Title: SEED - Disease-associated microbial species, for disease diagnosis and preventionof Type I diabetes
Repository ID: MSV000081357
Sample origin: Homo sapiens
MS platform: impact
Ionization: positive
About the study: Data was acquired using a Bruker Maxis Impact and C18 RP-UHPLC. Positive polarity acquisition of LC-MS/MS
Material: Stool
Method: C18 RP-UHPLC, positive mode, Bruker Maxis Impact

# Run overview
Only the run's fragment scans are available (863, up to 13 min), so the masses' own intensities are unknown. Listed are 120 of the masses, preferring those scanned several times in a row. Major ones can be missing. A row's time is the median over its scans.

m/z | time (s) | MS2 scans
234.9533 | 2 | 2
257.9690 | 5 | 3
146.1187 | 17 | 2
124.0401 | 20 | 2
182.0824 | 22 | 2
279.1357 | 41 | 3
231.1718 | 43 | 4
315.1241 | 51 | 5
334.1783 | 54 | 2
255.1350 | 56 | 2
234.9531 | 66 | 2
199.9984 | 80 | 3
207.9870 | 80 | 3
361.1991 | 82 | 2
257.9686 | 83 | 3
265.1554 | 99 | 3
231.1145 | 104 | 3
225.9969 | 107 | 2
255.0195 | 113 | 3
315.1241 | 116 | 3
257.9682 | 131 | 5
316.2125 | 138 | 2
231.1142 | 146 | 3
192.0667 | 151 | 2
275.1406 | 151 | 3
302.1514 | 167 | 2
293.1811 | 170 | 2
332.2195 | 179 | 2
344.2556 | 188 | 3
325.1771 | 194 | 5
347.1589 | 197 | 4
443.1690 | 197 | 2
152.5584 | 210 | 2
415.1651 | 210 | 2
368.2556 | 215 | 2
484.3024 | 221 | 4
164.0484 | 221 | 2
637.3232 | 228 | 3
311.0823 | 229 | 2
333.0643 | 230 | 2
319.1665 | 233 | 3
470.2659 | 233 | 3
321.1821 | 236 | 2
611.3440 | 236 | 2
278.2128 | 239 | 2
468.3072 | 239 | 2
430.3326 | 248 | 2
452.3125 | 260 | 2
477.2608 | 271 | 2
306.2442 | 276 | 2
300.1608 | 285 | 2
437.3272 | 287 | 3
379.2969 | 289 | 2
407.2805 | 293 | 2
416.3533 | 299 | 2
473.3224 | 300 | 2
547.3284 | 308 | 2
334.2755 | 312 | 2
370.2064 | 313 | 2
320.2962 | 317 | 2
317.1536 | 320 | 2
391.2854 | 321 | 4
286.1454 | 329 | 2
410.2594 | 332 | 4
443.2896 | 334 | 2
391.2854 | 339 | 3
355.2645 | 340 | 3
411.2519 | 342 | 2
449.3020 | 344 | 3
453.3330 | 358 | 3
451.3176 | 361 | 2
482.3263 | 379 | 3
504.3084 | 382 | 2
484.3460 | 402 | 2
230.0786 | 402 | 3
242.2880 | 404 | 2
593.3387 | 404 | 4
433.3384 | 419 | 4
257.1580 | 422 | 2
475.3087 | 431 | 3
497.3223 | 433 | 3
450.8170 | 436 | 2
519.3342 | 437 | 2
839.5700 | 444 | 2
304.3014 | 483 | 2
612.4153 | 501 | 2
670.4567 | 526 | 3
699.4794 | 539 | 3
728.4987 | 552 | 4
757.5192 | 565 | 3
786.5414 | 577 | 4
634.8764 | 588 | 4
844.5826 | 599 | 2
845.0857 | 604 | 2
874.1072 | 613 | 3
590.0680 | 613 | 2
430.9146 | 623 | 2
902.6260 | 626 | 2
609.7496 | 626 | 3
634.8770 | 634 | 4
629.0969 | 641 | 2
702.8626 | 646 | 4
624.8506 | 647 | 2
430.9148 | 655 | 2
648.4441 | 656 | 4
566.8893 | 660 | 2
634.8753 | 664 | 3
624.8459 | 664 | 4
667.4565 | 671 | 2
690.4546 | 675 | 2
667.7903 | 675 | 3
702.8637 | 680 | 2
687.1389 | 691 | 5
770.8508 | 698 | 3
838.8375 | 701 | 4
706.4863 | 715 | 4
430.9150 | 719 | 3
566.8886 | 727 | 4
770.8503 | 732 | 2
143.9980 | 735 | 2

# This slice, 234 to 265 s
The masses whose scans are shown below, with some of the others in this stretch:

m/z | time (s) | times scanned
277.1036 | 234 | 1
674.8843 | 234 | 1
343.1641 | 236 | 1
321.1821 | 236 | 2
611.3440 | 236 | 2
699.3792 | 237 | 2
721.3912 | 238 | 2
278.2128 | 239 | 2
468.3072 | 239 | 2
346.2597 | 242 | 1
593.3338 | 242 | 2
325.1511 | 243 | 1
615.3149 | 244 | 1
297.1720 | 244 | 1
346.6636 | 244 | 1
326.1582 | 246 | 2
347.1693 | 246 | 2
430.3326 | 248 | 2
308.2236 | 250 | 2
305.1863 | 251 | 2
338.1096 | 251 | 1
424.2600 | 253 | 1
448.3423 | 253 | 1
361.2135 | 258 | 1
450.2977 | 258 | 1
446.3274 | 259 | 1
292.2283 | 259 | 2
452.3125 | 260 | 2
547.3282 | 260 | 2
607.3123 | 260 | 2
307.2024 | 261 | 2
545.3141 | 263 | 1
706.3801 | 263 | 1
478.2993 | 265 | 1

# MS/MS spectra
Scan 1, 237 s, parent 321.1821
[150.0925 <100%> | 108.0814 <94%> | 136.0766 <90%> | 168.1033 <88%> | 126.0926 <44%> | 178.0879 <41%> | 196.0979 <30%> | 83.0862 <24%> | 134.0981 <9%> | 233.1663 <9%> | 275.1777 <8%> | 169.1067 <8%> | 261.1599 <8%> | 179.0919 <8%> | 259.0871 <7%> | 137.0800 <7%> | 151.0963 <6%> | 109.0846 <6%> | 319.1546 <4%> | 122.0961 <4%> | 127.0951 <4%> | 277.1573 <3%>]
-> Likely formula C17H24N2O4 ([M+H]+, ion C17H25N2O4+).

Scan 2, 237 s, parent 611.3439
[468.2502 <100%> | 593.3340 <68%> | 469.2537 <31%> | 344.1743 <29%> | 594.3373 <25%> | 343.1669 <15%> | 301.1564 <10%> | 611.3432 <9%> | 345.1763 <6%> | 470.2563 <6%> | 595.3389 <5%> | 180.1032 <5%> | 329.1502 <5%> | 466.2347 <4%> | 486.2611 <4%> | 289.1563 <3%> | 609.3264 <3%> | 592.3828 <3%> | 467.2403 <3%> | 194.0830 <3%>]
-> Fragment formulas: 593.3340 C33H45N4O6+, 468.2502 C26H34N3O5+, 344.1743 C16H26NO7+. Likely formula C33H46N4O7 ([M+H]+, ion C33H47N4O7+). Likely class: Tetrapyrroles and derivatives.
Possible structures for C33H46N4O7 [M+H]+ (probability):
  CCC1C(C=C2NC(Cc3[nH]c(CC4NC(=O)C(C(C)O)=C4C)c(C)c3CCC(=O)O)=C(CCC(=O)O)C2C)NC(=O)C1C, p=0.06
  CC=C1C(O)NC(Cc2[nH]c(C=c3[nH]c(=C(O)C4NC(=O)C(C)C4CC)c(C)c3CCC(=O)O)c(CCC(=O)O)c2C)C1C, p=0.06
  something else, p=0.88

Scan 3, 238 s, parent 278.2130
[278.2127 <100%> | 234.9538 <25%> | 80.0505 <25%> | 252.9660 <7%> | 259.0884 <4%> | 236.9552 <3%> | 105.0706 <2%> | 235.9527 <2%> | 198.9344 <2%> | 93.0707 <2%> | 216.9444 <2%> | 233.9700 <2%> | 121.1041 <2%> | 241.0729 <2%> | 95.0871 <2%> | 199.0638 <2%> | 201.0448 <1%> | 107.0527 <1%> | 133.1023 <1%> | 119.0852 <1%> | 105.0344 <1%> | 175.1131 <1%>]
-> Tentative composition C17H28NO2+.

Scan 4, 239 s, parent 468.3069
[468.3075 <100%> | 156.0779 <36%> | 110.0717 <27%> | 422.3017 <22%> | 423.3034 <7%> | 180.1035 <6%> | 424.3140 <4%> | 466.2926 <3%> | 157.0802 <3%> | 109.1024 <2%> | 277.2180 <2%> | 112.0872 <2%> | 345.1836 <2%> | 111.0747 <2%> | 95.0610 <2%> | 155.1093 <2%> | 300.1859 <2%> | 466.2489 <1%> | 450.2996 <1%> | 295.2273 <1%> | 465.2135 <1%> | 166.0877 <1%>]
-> Likely formula C24H41N3O6 ([M+H]+, ion C24H42N3O6+).

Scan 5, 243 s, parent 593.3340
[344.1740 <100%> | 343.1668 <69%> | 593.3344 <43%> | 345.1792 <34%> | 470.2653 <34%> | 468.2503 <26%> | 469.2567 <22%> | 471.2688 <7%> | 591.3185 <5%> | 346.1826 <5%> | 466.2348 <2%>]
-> Assigned ions: 470.2653 C26H36N3O5+, 468.2503 C26H34N3O5+, 343.1668 C19H23N2O4+. Likely formula C33H44N4O6 ([M+H]+, ion C33H45N4O6+). Likely class: Tetrapyrroles and derivatives.
Possible structures for C33H44N4O6 [M+H]+ (probability):
  CCC1=C(C)C(=O)NC1CC1=NC(=Cc2[nH]c(CC3NC(=O)C(CC)C3C)c(C)c2CCC(=O)O)C(CCC(=O)O)=C1C (in silico), p=0.12
  CCC=C(C)C(Cc1[nH]c(C=C2N=C(CC3NC(=O)C(C)=C3CC)C(C)=C2CCC(=O)O)c(CCC(=O)O)c1C)NC=O, p=0.04
  something else, p=0.84

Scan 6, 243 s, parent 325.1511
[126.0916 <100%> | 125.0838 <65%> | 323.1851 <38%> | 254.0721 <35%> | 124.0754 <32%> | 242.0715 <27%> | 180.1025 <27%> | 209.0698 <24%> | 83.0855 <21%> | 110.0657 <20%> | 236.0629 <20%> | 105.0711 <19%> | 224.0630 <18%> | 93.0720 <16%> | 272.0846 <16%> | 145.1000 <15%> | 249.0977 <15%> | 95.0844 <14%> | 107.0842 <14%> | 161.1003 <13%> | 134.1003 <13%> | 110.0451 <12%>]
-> Small ions: 105.0711 C8H9+, 83.0855 C6H11+.

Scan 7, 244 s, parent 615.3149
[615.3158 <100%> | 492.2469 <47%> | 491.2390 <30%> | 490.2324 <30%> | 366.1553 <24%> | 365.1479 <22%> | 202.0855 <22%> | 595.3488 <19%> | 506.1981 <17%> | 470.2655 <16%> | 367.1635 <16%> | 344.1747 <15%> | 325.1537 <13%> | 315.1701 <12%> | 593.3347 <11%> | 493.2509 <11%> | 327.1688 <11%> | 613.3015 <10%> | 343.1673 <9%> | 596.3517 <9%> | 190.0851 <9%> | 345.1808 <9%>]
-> Comes out with scan 5, and the two masses fit one molecule, C33H44N4O6, as [M+H]+ there and [M+Na]+ here. Tentatively Urobilinogen, CCC1=C(C)C(Cc2[nH]c(Cc3[nH]c(CC4NC(=O)C(C)=C4CC)c(C)c3CCC(=O)O)c(CCC(=O)O)c2C)NC1=O (C33H44N4O6, [M+Na]+). Likely class: Tetrapyrroles and derivatives.
Possible structures for C33H44N4O6 [M+Na]+ (probability):
  Urobilinogen, CCC1=C(C)C(Cc2[nH]c(Cc3[nH]c(CC4NC(=O)C(C)=C4CC)c(C)c3CCC(=O)O)c(CCC(=O)O)c2C)NC1=O, p=0.58
  CCC1=C(C)C(Cc2[nH]c(Cc3[nH]c(CC4NC(=O)C(CC)=C4C)c(C)c3CCC(=O)O)c(CCC(=O)O)c2C)NC1=O, p=0.05
  something else, p=0.37

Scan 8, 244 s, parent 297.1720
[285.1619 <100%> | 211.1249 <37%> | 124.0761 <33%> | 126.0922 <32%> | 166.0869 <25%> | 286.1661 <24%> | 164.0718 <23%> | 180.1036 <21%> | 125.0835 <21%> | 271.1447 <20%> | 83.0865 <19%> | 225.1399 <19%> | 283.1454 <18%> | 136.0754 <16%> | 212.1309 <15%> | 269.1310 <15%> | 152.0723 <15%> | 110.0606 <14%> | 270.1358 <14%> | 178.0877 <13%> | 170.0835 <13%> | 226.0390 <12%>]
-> Small ions: 83.0865 C6H11+.

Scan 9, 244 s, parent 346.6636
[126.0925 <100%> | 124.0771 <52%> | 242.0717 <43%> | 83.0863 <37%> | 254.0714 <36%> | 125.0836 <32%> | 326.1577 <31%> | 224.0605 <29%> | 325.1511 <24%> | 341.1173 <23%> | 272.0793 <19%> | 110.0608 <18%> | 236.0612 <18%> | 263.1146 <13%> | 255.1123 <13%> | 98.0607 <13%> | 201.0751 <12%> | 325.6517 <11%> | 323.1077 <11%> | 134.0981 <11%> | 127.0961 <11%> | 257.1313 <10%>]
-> Small ions: 134.0981 C9H12N+, 83.0863 C6H11+.

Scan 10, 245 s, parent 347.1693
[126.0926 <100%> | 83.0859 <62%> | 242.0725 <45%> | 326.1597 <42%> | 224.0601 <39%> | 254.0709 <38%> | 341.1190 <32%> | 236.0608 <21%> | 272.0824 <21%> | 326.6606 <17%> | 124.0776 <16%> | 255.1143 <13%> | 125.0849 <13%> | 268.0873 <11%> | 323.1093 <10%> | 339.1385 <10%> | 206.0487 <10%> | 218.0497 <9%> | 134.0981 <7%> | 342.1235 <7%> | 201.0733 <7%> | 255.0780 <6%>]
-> Small ions: 134.0981 C9H12N+, 124.0776 C7H10NO+, 83.0859 C6H11+.

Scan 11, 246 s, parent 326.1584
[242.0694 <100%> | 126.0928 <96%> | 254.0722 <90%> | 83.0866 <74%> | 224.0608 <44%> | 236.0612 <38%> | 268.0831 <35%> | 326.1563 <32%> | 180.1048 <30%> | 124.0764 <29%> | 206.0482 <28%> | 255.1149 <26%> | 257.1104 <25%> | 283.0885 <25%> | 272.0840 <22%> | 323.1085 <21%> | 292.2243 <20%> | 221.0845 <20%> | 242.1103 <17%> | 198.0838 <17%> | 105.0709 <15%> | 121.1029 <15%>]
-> Small ions: 121.1029 C9H13+, 105.0709 C8H9+, 83.0866 C6H11+.

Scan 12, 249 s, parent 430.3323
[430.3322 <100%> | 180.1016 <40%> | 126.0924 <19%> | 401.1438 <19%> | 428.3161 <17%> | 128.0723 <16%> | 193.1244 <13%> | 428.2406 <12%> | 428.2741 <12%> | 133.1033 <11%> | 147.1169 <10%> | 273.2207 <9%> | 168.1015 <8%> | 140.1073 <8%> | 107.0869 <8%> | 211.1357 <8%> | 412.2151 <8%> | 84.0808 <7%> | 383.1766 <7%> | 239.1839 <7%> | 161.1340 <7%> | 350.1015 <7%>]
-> Tentative composition C27H44NO3+.

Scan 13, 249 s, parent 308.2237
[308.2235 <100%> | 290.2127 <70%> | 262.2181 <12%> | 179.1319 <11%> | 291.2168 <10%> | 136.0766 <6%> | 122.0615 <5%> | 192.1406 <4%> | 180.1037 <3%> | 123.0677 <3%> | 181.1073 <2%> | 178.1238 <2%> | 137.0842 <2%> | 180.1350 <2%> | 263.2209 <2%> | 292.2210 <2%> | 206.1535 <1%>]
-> Likely formula C18H29NO3 ([M+H]+, ion C18H30NO3+). Likely class: Pyridines and derivatives.

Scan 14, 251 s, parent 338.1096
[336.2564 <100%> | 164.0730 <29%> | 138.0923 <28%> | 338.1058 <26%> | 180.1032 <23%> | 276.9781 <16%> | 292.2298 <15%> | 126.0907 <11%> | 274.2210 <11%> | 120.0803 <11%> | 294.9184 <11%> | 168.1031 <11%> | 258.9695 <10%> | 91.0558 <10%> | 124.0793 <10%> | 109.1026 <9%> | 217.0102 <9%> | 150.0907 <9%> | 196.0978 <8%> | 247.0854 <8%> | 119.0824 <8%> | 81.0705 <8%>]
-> Small ions: 109.1026 C8H13+, 91.0558 C7H7+, 81.0705 C6H9+.

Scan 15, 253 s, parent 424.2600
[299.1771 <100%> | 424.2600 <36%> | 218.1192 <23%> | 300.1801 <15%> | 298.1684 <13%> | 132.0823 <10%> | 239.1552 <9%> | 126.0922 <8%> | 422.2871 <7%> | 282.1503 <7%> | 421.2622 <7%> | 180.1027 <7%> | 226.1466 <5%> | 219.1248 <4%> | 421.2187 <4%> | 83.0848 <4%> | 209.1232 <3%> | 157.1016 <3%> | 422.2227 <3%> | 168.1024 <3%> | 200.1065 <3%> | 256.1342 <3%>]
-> Tentative composition C25H34N3O3+.

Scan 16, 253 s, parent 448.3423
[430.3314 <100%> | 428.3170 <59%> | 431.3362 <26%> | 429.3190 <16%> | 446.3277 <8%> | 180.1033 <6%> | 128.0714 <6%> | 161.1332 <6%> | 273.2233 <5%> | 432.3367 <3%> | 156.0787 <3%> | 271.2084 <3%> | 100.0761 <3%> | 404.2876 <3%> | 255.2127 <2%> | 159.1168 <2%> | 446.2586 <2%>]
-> The ion is C27H46NO4+.

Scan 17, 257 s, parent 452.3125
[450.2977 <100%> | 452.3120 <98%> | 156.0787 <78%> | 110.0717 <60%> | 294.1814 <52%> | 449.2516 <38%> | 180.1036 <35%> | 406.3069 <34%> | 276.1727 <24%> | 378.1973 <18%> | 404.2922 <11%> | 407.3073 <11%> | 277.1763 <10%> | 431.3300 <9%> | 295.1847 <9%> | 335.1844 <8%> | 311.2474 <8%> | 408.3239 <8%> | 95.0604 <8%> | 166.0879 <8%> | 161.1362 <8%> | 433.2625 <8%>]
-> Peaks explained: 294.1814 C15H24N3O3+, 156.0787 C6H10N3O2+, 110.0717 C5H8N3+. Tentative composition C24H42N3O5+.
Possible structures for C24H41N3O5 [M+H]+ (probability):
  O=C(O)CCCCCCCCCCCCCCCCC(=O)NC(Cc1cnc[nH]1)C(=O)O (in silico), p=0.12
  something else, p=0.88

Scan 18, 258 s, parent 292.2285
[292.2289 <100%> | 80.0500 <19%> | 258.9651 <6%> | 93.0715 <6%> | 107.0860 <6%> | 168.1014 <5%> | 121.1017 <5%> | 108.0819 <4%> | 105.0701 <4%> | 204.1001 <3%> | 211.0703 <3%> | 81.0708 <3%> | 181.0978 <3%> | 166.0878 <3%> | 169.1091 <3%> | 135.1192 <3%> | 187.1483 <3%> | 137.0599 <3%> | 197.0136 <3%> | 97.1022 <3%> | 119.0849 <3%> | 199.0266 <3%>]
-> Tentative composition C18H30NO2+.

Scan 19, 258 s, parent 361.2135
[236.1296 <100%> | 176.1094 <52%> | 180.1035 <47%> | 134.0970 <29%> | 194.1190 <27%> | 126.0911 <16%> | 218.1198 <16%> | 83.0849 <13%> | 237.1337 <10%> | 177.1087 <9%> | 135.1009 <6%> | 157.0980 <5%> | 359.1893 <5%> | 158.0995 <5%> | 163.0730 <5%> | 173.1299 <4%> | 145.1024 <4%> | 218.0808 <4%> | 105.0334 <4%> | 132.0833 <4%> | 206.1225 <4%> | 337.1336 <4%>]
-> Small ions: 134.0970 C9H12N+, 83.0849 C6H11+.

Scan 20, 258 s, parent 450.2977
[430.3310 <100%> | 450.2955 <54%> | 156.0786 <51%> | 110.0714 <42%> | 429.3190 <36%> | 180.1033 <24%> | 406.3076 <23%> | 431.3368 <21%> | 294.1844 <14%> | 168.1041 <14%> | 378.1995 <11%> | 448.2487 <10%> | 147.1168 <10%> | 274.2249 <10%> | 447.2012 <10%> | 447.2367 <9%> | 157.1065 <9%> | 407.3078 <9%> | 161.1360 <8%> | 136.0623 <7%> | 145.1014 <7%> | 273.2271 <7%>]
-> Precursor loses CO2 to 406.3076.

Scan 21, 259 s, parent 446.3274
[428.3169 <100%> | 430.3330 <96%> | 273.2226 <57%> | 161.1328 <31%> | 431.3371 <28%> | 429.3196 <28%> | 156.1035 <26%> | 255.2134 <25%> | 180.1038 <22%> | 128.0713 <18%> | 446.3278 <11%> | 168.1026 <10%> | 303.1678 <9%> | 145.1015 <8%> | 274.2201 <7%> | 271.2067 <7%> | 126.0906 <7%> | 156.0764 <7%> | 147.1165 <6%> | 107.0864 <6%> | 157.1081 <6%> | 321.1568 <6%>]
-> The ion is C27H44NO4+.

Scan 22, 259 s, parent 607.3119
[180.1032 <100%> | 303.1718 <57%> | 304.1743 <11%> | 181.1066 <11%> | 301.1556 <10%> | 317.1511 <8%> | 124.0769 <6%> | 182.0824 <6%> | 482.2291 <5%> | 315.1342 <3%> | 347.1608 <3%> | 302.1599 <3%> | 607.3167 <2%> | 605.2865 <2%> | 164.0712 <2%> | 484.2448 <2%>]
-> Likely formula C33H42N4O7 ([M+H]+, ion C33H43N4O7+). Likely class: Tetrapyrroles and derivatives.

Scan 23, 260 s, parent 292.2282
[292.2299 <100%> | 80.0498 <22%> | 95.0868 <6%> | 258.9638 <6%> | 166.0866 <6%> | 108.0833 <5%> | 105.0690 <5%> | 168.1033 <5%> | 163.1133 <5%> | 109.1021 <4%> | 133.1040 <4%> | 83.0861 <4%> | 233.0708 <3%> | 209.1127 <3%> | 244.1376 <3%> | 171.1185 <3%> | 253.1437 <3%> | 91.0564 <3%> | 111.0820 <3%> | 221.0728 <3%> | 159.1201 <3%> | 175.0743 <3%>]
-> The ion is C18H30NO2+.

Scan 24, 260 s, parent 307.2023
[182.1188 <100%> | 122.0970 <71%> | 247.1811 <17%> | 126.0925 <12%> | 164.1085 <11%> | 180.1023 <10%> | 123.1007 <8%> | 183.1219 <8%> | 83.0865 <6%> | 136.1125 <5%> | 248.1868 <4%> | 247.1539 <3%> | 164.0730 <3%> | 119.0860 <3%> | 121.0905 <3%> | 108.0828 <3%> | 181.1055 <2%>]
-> Tentative composition C17H27N2O3+.

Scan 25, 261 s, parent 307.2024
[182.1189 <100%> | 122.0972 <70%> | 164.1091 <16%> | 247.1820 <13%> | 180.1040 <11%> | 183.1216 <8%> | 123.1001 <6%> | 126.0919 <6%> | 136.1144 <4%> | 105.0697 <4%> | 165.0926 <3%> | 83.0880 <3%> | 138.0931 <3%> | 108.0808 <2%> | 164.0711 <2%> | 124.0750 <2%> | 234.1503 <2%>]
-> Tentative composition C17H27N2O3+.

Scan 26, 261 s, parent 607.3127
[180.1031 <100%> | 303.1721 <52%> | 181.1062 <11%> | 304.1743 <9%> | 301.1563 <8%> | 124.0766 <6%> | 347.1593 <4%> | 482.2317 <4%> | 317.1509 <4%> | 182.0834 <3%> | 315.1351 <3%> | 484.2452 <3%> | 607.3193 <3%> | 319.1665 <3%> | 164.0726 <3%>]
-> Likely formula C33H42N4O7 ([M+H]+, ion C33H43N4O7+). Likely class: Tetrapyrroles and derivatives.

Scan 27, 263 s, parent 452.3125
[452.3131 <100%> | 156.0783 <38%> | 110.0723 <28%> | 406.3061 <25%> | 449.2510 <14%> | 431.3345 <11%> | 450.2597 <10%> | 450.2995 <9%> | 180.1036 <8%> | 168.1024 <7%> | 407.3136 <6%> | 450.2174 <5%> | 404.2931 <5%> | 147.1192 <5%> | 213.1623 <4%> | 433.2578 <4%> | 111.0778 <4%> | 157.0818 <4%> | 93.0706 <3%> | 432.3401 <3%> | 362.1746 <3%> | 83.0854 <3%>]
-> Fragment formulas: 180.1036 C10H14NO2+, 156.0783 C6H10N3O2+, 110.0723 C5H8N3+. Tentative composition C24H42N3O5+.

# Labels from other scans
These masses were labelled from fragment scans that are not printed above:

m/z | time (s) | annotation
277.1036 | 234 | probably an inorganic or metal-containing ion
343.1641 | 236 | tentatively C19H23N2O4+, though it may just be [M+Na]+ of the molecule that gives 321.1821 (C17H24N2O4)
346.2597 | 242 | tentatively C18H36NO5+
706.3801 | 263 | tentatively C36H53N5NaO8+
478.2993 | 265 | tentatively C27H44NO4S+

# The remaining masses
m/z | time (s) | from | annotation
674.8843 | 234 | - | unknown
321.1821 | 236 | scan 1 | probably C17H24N2O4 [M+H]+
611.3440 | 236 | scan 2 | probably C33H46N4O7 [M+H]+
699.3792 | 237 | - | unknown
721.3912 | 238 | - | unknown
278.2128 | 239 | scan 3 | tentatively C17H28NO2+
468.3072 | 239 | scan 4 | probably C24H41N3O6 [M+H]+
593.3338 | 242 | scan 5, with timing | probably [M+H]+ of the molecule that gives 615.3149 (tentatively Urobilinogen)
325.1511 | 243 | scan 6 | unknown
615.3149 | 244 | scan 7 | tentatively Urobilinogen, C33H44N4O6 [M+Na]+
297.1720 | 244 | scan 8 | unknown
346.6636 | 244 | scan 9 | unknown
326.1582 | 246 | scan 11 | unknown
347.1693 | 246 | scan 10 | unknown
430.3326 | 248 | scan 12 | tentatively C27H44NO3+
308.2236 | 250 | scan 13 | probably C18H29NO3 [M+H]+
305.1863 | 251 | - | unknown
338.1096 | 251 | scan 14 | unknown
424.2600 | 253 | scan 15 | tentatively C25H34N3O3+
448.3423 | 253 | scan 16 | probably C27H46NO4+
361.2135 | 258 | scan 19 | unknown
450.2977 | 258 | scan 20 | unknown
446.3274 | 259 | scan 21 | C27H44NO4+
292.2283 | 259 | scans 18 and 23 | tentatively C18H30NO2+
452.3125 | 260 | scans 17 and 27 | tentatively C24H42N3O5+
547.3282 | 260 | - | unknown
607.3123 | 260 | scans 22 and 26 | probably C33H42N4O7 [M+H]+
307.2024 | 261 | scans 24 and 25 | tentatively C17H27N2O3+
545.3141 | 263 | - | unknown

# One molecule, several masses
- At 244 s, 2 masses probably come from one molecule, tentatively Urobilinogen (C33H44N4O6): 615.3149 [M+Na]+ and 593.3338 [M+H]+.